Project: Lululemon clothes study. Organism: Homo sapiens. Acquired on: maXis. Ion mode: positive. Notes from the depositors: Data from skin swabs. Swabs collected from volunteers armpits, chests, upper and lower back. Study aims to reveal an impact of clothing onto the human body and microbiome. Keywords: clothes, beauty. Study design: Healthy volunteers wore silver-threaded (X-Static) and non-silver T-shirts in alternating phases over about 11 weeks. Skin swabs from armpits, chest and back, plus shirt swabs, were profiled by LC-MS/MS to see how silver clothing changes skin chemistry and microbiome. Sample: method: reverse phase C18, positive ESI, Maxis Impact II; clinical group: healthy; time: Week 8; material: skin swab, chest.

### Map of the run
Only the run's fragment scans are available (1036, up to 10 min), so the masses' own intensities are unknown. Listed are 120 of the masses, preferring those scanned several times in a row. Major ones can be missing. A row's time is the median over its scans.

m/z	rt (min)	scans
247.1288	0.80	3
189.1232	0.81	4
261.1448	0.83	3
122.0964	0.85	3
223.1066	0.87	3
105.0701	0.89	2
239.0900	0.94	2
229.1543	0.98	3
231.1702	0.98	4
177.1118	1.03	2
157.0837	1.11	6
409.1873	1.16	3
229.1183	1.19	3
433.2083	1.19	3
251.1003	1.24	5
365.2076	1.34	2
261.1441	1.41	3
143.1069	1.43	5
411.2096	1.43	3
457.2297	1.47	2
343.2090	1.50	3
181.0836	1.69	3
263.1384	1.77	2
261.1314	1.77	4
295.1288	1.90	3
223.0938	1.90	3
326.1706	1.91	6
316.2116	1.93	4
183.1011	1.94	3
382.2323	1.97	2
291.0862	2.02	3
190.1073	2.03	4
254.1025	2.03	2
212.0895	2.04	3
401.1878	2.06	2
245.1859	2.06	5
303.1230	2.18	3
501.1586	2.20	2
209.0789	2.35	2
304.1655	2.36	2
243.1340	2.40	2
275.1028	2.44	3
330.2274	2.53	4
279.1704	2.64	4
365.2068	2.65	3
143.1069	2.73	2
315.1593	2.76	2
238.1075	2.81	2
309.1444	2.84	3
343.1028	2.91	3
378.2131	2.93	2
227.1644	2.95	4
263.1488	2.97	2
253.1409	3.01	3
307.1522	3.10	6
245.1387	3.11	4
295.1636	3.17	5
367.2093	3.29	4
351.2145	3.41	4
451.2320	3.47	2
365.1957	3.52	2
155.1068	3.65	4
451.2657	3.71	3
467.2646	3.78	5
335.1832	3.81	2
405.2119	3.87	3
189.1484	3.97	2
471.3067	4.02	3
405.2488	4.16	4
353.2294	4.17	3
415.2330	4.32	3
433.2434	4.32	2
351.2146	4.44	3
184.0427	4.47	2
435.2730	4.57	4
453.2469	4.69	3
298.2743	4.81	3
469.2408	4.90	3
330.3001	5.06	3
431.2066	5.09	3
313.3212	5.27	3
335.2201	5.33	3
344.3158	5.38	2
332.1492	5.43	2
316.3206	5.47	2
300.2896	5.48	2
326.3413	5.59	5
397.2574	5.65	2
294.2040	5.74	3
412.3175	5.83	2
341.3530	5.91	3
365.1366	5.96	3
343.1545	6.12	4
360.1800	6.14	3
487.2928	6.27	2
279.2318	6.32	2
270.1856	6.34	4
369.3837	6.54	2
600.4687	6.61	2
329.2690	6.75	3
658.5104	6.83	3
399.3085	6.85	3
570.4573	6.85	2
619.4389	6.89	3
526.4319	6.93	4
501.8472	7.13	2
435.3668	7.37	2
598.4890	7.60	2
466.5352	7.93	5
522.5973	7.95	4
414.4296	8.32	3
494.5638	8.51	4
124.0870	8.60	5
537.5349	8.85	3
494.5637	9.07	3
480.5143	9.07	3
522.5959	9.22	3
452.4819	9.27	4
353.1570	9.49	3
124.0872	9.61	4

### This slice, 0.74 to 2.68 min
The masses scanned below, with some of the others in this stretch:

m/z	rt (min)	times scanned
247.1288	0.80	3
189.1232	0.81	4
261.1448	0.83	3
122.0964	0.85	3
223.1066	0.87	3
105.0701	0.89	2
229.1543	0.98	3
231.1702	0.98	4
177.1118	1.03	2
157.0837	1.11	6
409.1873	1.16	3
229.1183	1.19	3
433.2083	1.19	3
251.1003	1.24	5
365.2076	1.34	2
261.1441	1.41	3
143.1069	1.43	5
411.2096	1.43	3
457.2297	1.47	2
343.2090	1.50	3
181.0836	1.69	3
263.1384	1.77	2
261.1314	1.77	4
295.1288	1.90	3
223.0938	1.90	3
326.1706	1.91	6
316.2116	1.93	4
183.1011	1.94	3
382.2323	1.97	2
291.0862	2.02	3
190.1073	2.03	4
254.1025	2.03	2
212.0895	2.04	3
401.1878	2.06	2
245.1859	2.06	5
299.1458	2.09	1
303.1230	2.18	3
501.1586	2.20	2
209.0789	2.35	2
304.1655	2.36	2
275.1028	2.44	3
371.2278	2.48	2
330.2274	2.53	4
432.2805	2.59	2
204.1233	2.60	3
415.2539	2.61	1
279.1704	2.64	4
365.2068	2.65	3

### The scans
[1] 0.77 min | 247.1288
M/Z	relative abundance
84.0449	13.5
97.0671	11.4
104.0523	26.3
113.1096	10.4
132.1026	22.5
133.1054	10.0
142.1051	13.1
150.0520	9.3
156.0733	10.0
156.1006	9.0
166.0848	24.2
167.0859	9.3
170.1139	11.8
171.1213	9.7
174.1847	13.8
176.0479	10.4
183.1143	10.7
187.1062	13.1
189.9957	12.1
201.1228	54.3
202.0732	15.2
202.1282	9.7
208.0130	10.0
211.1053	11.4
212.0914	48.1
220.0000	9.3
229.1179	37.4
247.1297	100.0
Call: The ion is C10H19N2O5+. Estimated probability 0.91.
Fragment ions:
- 84.0449 C4H6NO+
- 132.1026 C6H14NO2+
- 156.1006 C8H14NO2+ (loss of C2H5NO3)
- 166.0848 C9H12NO2+
- 183.1143 C9H15N2O2+ (loss of CH2O2 + H2O)
- 187.1062 C8H15N2O3+ (loss of C2H4O2)
- 201.1228 C9H17N2O3+ (loss of CH2O2)
- 202.0732 C8H12NO5+ (loss of C2H7N)
- 211.1053 C10H15N2O3+ (loss of 2 H2O)
- 212.0914 C10H14NO4+ (loss of H2O + NH3)
- 229.1179 C10H17N2O4+ (loss of H2O)
- 247.1297 C10H19N2O5+ precursor

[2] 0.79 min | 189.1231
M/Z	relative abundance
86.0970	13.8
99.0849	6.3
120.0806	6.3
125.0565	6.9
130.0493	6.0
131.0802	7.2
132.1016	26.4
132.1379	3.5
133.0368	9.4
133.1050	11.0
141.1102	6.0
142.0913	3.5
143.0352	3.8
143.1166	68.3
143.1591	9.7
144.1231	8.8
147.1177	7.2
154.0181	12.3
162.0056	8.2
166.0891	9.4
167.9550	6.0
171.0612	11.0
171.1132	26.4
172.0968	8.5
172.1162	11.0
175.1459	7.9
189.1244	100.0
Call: C8H17N2O3+; most likely C8H16N2O3 as [M+H]+. No structure assigned. Estimated probability 0.97. Class: Carboxylic acids and derivatives.
Ranked candidates for C8H16N2O3 [M+H]+:
- Gly-Leu, CC(C)CC(NC(=O)CN)C(=O)O: 24%
- Gly-Ile, CCC(C)C(NC(=O)CN)C(=O)O: 6%
- something else: 70%
Fragment ions:
- 86.0970 C5H12N+
- 130.0493 C5H8NO3+ (loss of C3H9N)
- 131.0802 C5H11N2O2+ (loss of C3H6O)
- 132.1016 C6H14NO2+ (loss of C2H3NO)
- 143.1166 C7H15N2O+ (loss of CH2O2)
- 171.1132 C8H15N2O2+ (loss of H2O)
- 172.0968 C8H14NO3+ (loss of NH3)
- 189.1244 C8H17N2O3+ precursor

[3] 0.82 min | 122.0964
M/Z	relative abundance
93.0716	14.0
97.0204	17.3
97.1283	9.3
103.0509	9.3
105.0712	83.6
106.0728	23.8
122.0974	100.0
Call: The ion is C8H12N+. Estimated probability 1.00. Class: Benzene and substituted derivatives.
Fragment ions:
- 93.0716 C7H9+ (loss of CH3N)
- 105.0712 C8H9+ (loss of NH3)
- 122.0974 C8H12N+ precursor

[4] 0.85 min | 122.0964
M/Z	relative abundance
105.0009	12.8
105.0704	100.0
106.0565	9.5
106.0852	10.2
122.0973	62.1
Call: The ion is C8H12N+. Estimated probability 1.00.
Fragment ions:
- 105.0704 C8H9+ (loss of NH3)
- 122.0973 C8H12N+ precursor

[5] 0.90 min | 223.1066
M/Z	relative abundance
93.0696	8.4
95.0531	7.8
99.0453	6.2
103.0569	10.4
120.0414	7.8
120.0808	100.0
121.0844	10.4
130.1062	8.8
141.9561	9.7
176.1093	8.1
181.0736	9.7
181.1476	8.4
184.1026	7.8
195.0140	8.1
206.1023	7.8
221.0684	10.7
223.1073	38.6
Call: C11H15N2O3+; most likely C11H14N2O3 as [M+H]+. No structure assigned. Estimated probability 0.91.
Ranked candidates for C11H14N2O3 [M+H]+:
- 2-acetamido-N-hydroxy-3-phenylpropanamide, CC(=O)NC(Cc1ccccc1)C(=O)NO: 10%
- Glycyl-phenylalanine, NCC(=O)NC(Cc1ccccc1)C(=O)O: 5%
- something else: 85%
Fragment ions:
- 93.0696 C7H9+
- 99.0453 C5H7O2+
- 120.0808 C8H10N+
- 223.1073 C11H15N2O3+ precursor

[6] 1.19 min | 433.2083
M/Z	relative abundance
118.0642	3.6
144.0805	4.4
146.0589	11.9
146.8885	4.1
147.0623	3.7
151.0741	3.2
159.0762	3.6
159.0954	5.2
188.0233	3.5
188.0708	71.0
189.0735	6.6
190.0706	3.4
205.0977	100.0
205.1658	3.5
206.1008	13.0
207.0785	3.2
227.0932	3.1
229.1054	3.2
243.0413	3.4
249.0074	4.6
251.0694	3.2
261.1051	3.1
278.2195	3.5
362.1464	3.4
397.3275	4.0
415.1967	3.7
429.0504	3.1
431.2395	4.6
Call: C21H29N4O6+; most likely C21H28N4O6 as [M+H]+. No structure assigned. Estimated probability 0.92.
Fragment ions:
- 144.0805 C10H10N+
- 188.0708 C11H10NO2+
- 205.0977 C11H13N2O2+

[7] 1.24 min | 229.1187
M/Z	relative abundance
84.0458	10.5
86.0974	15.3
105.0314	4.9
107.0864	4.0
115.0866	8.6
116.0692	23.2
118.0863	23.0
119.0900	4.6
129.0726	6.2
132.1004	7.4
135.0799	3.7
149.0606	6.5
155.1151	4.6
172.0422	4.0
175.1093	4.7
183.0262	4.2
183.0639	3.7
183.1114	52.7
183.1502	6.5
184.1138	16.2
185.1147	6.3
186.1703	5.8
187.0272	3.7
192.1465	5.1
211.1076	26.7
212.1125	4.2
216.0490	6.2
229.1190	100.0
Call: The ion is C10H17N2O4+. Estimated probability 0.97.
Fragment ions:
- 84.0458 C4H6NO+
- 86.0974 C5H12N+
- 105.0314 C2H5N2O3+
- 107.0864 C8H11+
- 115.0866 C5H11N2O+
- 116.0692 C5H10NO2+
- 118.0863 C5H12NO2+
- 132.1004 C6H14NO2+ (loss of C4H3NO2)
- 135.0799 C9H11O+ (loss of CH6N2O3)
- 149.0606 C9H9O2+
- 175.1093 C7H15N2O3+ (loss of C3H2O)
- 183.0639 C9H11O4+ (loss of CH6N2)
- 183.1114 C9H15N2O2+ (loss of CH2O2)
- 211.1076 C10H15N2O3+ (loss of H2O)
- 229.1190 C10H17N2O4+ precursor

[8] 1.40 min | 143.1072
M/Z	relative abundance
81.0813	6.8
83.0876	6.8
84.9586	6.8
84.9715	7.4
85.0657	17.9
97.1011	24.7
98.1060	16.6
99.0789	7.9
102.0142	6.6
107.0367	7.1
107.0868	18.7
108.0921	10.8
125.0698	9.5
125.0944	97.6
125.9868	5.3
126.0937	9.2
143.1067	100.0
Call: C8H15O2+; most likely C8H14O2 as [M+H]+. No structure assigned. Estimated probability 0.94.
Ranked candidates for C8H14O2 [M+H]+:
- CCCC1CCCC(=O)O1: 8%
- gamma-Octanolactone, CCCCC1CCC(=O)O1: 4%
- 4-hydroxy-6-methylhept-3-en-2-one, CC(=O)C=C(O)CC(C)C: 3%
- something else: 85%
Fragment ions:
- 85.0657 C5H9O+ (loss of C3H6O)
- 97.1011 C7H13+ (loss of CH2O2)
- 99.0789 C6H11O+ (loss of C2H4O)
- 107.0868 C8H11+ (loss of 2 H2O)
- 125.0944 C8H13O+ (loss of H2O)
- 143.1067 C8H15O2+ precursor

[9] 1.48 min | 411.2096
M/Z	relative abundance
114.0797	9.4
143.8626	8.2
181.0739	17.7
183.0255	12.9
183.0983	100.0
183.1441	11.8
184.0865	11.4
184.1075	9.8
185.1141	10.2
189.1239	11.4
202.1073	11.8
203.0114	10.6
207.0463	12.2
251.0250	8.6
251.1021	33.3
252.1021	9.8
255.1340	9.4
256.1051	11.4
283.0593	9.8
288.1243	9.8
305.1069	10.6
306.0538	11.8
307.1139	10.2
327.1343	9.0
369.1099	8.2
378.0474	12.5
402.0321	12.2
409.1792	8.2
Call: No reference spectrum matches. Formula: undetermined.

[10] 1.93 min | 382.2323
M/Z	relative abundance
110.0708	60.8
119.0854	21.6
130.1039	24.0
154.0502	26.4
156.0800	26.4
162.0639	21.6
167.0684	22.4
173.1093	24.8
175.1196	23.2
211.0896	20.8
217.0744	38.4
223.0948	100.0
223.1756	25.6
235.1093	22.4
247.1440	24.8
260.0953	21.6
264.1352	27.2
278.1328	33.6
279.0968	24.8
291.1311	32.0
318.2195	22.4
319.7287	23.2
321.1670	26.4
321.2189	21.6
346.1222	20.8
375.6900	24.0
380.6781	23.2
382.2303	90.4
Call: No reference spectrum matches. Formula: undetermined. Losses from the precursor: CH2O2 + H2O to 318.2195.

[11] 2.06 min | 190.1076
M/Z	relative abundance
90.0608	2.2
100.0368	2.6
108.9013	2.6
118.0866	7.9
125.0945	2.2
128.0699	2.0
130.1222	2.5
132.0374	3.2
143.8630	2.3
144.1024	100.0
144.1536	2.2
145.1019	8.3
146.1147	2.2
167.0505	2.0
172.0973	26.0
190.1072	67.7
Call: The ion is C8H16NO4+. Estimated probability 1.00. Class: Carboxylic acids and derivatives.
Fragment ions:
- 118.0866 C5H12NO2+ (loss of C3H4O2)
- 144.1024 C7H14NO2+ (loss of CH2O2)
- 172.0973 C8H14NO3+ (loss of H2O)
- 190.1072 C8H16NO4+ precursor

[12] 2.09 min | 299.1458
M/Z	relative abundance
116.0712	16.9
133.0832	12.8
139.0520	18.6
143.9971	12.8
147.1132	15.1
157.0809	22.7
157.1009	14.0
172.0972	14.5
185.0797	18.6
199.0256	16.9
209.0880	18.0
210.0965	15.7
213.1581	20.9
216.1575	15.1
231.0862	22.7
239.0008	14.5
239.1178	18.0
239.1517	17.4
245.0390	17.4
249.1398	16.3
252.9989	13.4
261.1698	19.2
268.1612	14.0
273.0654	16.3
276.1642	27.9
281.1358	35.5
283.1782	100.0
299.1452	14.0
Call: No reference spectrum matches. Formula: undetermined. Losses from the precursor: H2O to 281.1358. Small ions: 116.0712 C5H10NO2+.

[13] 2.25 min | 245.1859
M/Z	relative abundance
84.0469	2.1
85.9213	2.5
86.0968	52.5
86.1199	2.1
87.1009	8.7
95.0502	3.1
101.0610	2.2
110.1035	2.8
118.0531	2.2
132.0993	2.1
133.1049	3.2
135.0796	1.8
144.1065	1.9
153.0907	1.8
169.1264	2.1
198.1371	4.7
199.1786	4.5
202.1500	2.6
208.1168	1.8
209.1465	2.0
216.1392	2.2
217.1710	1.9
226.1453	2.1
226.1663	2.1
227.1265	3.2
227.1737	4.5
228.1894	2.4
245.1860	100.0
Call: C12H25N2O3+; most likely C12H24N2O3 as [M+H]+. No structure assigned. Estimated probability 0.90. Class: Carboxylic acids and derivatives.
Ranked candidates for C12H24N2O3 [M+H]+:
- Leucylleucine, CC(C)CC(N)C(=O)NC(CC(C)C)C(=O)O: 24%
- H-Leu-Ile-OH, CCC(C)C(NC(=O)C(N)CC(C)C)C(=O)O: 12%
- something else: 64%
Fragment ions:
- 86.0968 C5H12N+
- 95.0502 C6H7O+
- 101.0610 C5H9O2+
- 199.1786 C11H23N2O+ (loss of CH2O2)
- 227.1737 C12H23N2O2+ (loss of H2O)
- 245.1860 C12H25N2O3+ precursor

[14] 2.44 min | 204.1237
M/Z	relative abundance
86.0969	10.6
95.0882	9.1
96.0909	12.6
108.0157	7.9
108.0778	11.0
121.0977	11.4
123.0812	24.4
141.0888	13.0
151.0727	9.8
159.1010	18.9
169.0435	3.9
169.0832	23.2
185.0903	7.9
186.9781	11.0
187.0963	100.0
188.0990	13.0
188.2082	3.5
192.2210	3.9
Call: C9H18NO4+; most likely C9H14O4 as [M+NH4]+. No structure assigned. This scan alone may not settle the call. Estimated probability 0.86.
Fragment ions:
- 123.0812 C8H11O+
- 159.1010 C8H15O3+ (loss of CH3NO)
- 187.0963 C9H15O4+ (loss of NH3)

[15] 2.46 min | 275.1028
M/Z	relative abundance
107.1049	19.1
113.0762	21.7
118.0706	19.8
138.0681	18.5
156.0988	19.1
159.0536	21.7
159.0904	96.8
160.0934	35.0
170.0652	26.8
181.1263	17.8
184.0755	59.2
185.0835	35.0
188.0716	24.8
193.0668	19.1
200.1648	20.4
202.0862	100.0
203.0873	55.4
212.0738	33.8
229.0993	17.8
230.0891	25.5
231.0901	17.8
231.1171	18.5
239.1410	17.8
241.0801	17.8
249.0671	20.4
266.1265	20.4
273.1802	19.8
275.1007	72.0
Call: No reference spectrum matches. Formula: undetermined. Losses from the precursor: CH2O2 to 229.0993.

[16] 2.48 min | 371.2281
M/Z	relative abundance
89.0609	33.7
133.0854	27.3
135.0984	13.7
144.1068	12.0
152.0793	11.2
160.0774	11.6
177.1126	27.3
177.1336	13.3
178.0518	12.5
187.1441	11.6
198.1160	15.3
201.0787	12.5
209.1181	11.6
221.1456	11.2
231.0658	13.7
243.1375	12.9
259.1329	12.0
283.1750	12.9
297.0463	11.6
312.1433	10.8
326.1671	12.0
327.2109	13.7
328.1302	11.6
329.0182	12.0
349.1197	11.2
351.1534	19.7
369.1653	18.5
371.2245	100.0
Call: The ion is C16H35O9+. This scan alone may not settle the call. Some main peaks are unassigned, so the spectrum may be mixed.

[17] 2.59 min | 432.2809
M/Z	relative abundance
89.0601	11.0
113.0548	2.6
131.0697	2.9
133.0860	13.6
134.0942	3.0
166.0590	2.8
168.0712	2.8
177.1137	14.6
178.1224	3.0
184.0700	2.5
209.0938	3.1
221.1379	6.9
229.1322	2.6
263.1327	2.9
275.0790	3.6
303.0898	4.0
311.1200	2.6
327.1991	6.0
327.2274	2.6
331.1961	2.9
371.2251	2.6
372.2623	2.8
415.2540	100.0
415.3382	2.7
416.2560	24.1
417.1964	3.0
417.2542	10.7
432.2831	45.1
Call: Likely Nonaethylene glycol, OCCOCCOCCOCCOCCOCCOCCOCCOCCO (C18H38O10, [M+NH4]+). Estimated probability 0.83. Class: Organooxygen compounds.
Ranked candidates for C18H38O10 [M+NH4]+:
- Nonaethylene glycol, OCCOCCOCCOCCOCCOCCOCCOCCOCCO: 83%
- something else: 17%
Fragment ions:
- 89.0601 C4H9O2+ from *CCOCCO
- 133.0860 C6H13O3+ from *CCOCCOCCO
- 177.1137 C8H17O4+ from *CCOCCOCCOCCO
- 221.1379 C10H21O5+ from *CCOCCOCCOCCOCCO
- 327.1991 C14H31O8+ from *OCCOCCOCCOCCOCCOCCOCCO
- 415.2540 C18H39O10+ (loss of NH3)
- 432.2831 C18H42NO10+ precursor

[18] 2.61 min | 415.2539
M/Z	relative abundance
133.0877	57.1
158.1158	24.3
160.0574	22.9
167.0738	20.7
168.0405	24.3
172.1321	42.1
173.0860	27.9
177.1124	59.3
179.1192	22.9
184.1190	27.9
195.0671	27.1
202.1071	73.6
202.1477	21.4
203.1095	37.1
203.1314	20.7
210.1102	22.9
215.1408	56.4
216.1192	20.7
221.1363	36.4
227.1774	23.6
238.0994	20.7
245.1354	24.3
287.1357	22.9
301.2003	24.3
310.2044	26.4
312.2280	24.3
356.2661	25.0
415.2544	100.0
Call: Comes out with scan 17, and the two masses fit one molecule, C18H38O10, as [M+NH4]+ there and [M+H]+ here. The ion is then C18H39O10+.

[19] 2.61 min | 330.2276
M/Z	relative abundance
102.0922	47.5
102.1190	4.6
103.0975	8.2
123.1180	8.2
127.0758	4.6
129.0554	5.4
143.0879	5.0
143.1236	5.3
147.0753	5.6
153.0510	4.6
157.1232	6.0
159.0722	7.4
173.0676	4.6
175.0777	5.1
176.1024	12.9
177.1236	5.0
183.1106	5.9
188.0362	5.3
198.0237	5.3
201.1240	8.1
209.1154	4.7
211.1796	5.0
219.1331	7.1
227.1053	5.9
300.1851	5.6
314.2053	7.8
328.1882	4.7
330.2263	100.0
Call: The ion is C17H32NO5+. This scan alone may not settle the call.

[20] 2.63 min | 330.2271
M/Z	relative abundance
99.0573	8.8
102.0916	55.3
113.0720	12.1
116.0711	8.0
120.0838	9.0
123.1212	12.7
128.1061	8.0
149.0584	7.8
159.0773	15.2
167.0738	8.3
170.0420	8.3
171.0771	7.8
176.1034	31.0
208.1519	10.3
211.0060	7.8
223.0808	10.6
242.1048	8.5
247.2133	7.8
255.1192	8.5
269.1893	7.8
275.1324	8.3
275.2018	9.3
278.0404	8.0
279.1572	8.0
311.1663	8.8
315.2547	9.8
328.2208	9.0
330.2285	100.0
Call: The ion is C17H32NO5+. This scan alone may not settle the call.

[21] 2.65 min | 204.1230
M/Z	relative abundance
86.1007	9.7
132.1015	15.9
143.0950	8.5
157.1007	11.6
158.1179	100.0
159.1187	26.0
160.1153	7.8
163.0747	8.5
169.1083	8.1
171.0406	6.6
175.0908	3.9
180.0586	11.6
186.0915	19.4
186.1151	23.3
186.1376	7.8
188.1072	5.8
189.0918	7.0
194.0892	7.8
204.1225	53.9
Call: The ion is C9H18NO4+. Estimated probability 0.97. Class: Carboxylic acids and derivatives. This scan alone may not settle the call.
Fragment ions:
- 132.1015 C6H14NO2+ (loss of C3H4O2)
- 158.1179 C8H16NO2+ (loss of CH2O2)
- 204.1225 C9H18NO4+ precursor

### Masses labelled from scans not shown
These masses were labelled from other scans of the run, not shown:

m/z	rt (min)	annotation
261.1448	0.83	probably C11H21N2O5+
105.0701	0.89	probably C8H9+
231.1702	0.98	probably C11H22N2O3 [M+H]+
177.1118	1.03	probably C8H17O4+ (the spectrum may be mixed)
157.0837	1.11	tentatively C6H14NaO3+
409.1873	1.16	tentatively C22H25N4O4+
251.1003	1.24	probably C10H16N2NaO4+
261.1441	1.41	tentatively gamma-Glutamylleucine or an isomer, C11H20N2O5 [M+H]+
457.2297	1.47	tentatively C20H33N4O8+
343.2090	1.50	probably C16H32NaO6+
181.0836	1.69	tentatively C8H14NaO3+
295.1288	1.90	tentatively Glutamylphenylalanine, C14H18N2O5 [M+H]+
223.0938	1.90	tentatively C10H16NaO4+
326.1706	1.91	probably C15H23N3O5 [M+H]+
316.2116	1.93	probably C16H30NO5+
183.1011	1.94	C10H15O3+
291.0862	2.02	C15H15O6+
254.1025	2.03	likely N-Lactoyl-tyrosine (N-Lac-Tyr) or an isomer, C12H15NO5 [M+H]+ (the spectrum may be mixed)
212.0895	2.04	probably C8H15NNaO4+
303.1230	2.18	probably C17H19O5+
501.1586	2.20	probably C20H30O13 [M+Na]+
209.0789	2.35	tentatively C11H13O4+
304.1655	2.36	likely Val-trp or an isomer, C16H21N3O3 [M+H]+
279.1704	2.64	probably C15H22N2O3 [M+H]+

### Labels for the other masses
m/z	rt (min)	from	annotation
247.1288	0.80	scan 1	C10H19N2O5+
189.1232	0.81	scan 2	probably C8H16N2O3 [M+H]+
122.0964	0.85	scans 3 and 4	C8H12N+
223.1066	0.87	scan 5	probably C11H14N2O3 [M+H]+
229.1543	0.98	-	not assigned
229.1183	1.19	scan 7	C10H17N2O4+
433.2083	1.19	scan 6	probably C21H28N4O6 [M+H]+
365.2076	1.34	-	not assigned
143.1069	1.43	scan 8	probably C8H14O2 [M+H]+
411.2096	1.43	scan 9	not assigned
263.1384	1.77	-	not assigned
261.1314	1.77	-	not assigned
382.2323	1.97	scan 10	not assigned
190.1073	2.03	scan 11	C8H16NO4+
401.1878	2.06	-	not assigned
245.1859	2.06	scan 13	probably C12H24N2O3 [M+H]+
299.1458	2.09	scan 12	not assigned
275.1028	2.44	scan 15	not assigned
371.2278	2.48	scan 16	probably C16H35O9+ (the spectrum may be mixed), in a PEG-type series, so probably a contaminant
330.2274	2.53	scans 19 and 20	probably C17H32NO5+
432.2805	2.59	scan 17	likely Nonaethylene glycol, C18H38O10 [M+NH4]+, usually a lab contaminant
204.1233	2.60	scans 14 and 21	probably C9H14O4 [M+NH4]+
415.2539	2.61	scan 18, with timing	probably [M+H]+ of the molecule that gives 432.2805 (likely Nonaethylene glycol), usually a lab contaminant
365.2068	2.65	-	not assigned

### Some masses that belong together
- At 2.59 min, 2 masses probably come from one molecule, likely Nonaethylene glycol (C18H38O10), usually a lab contaminant: 432.2805 [M+NH4]+ and 415.2539 [M+H]+.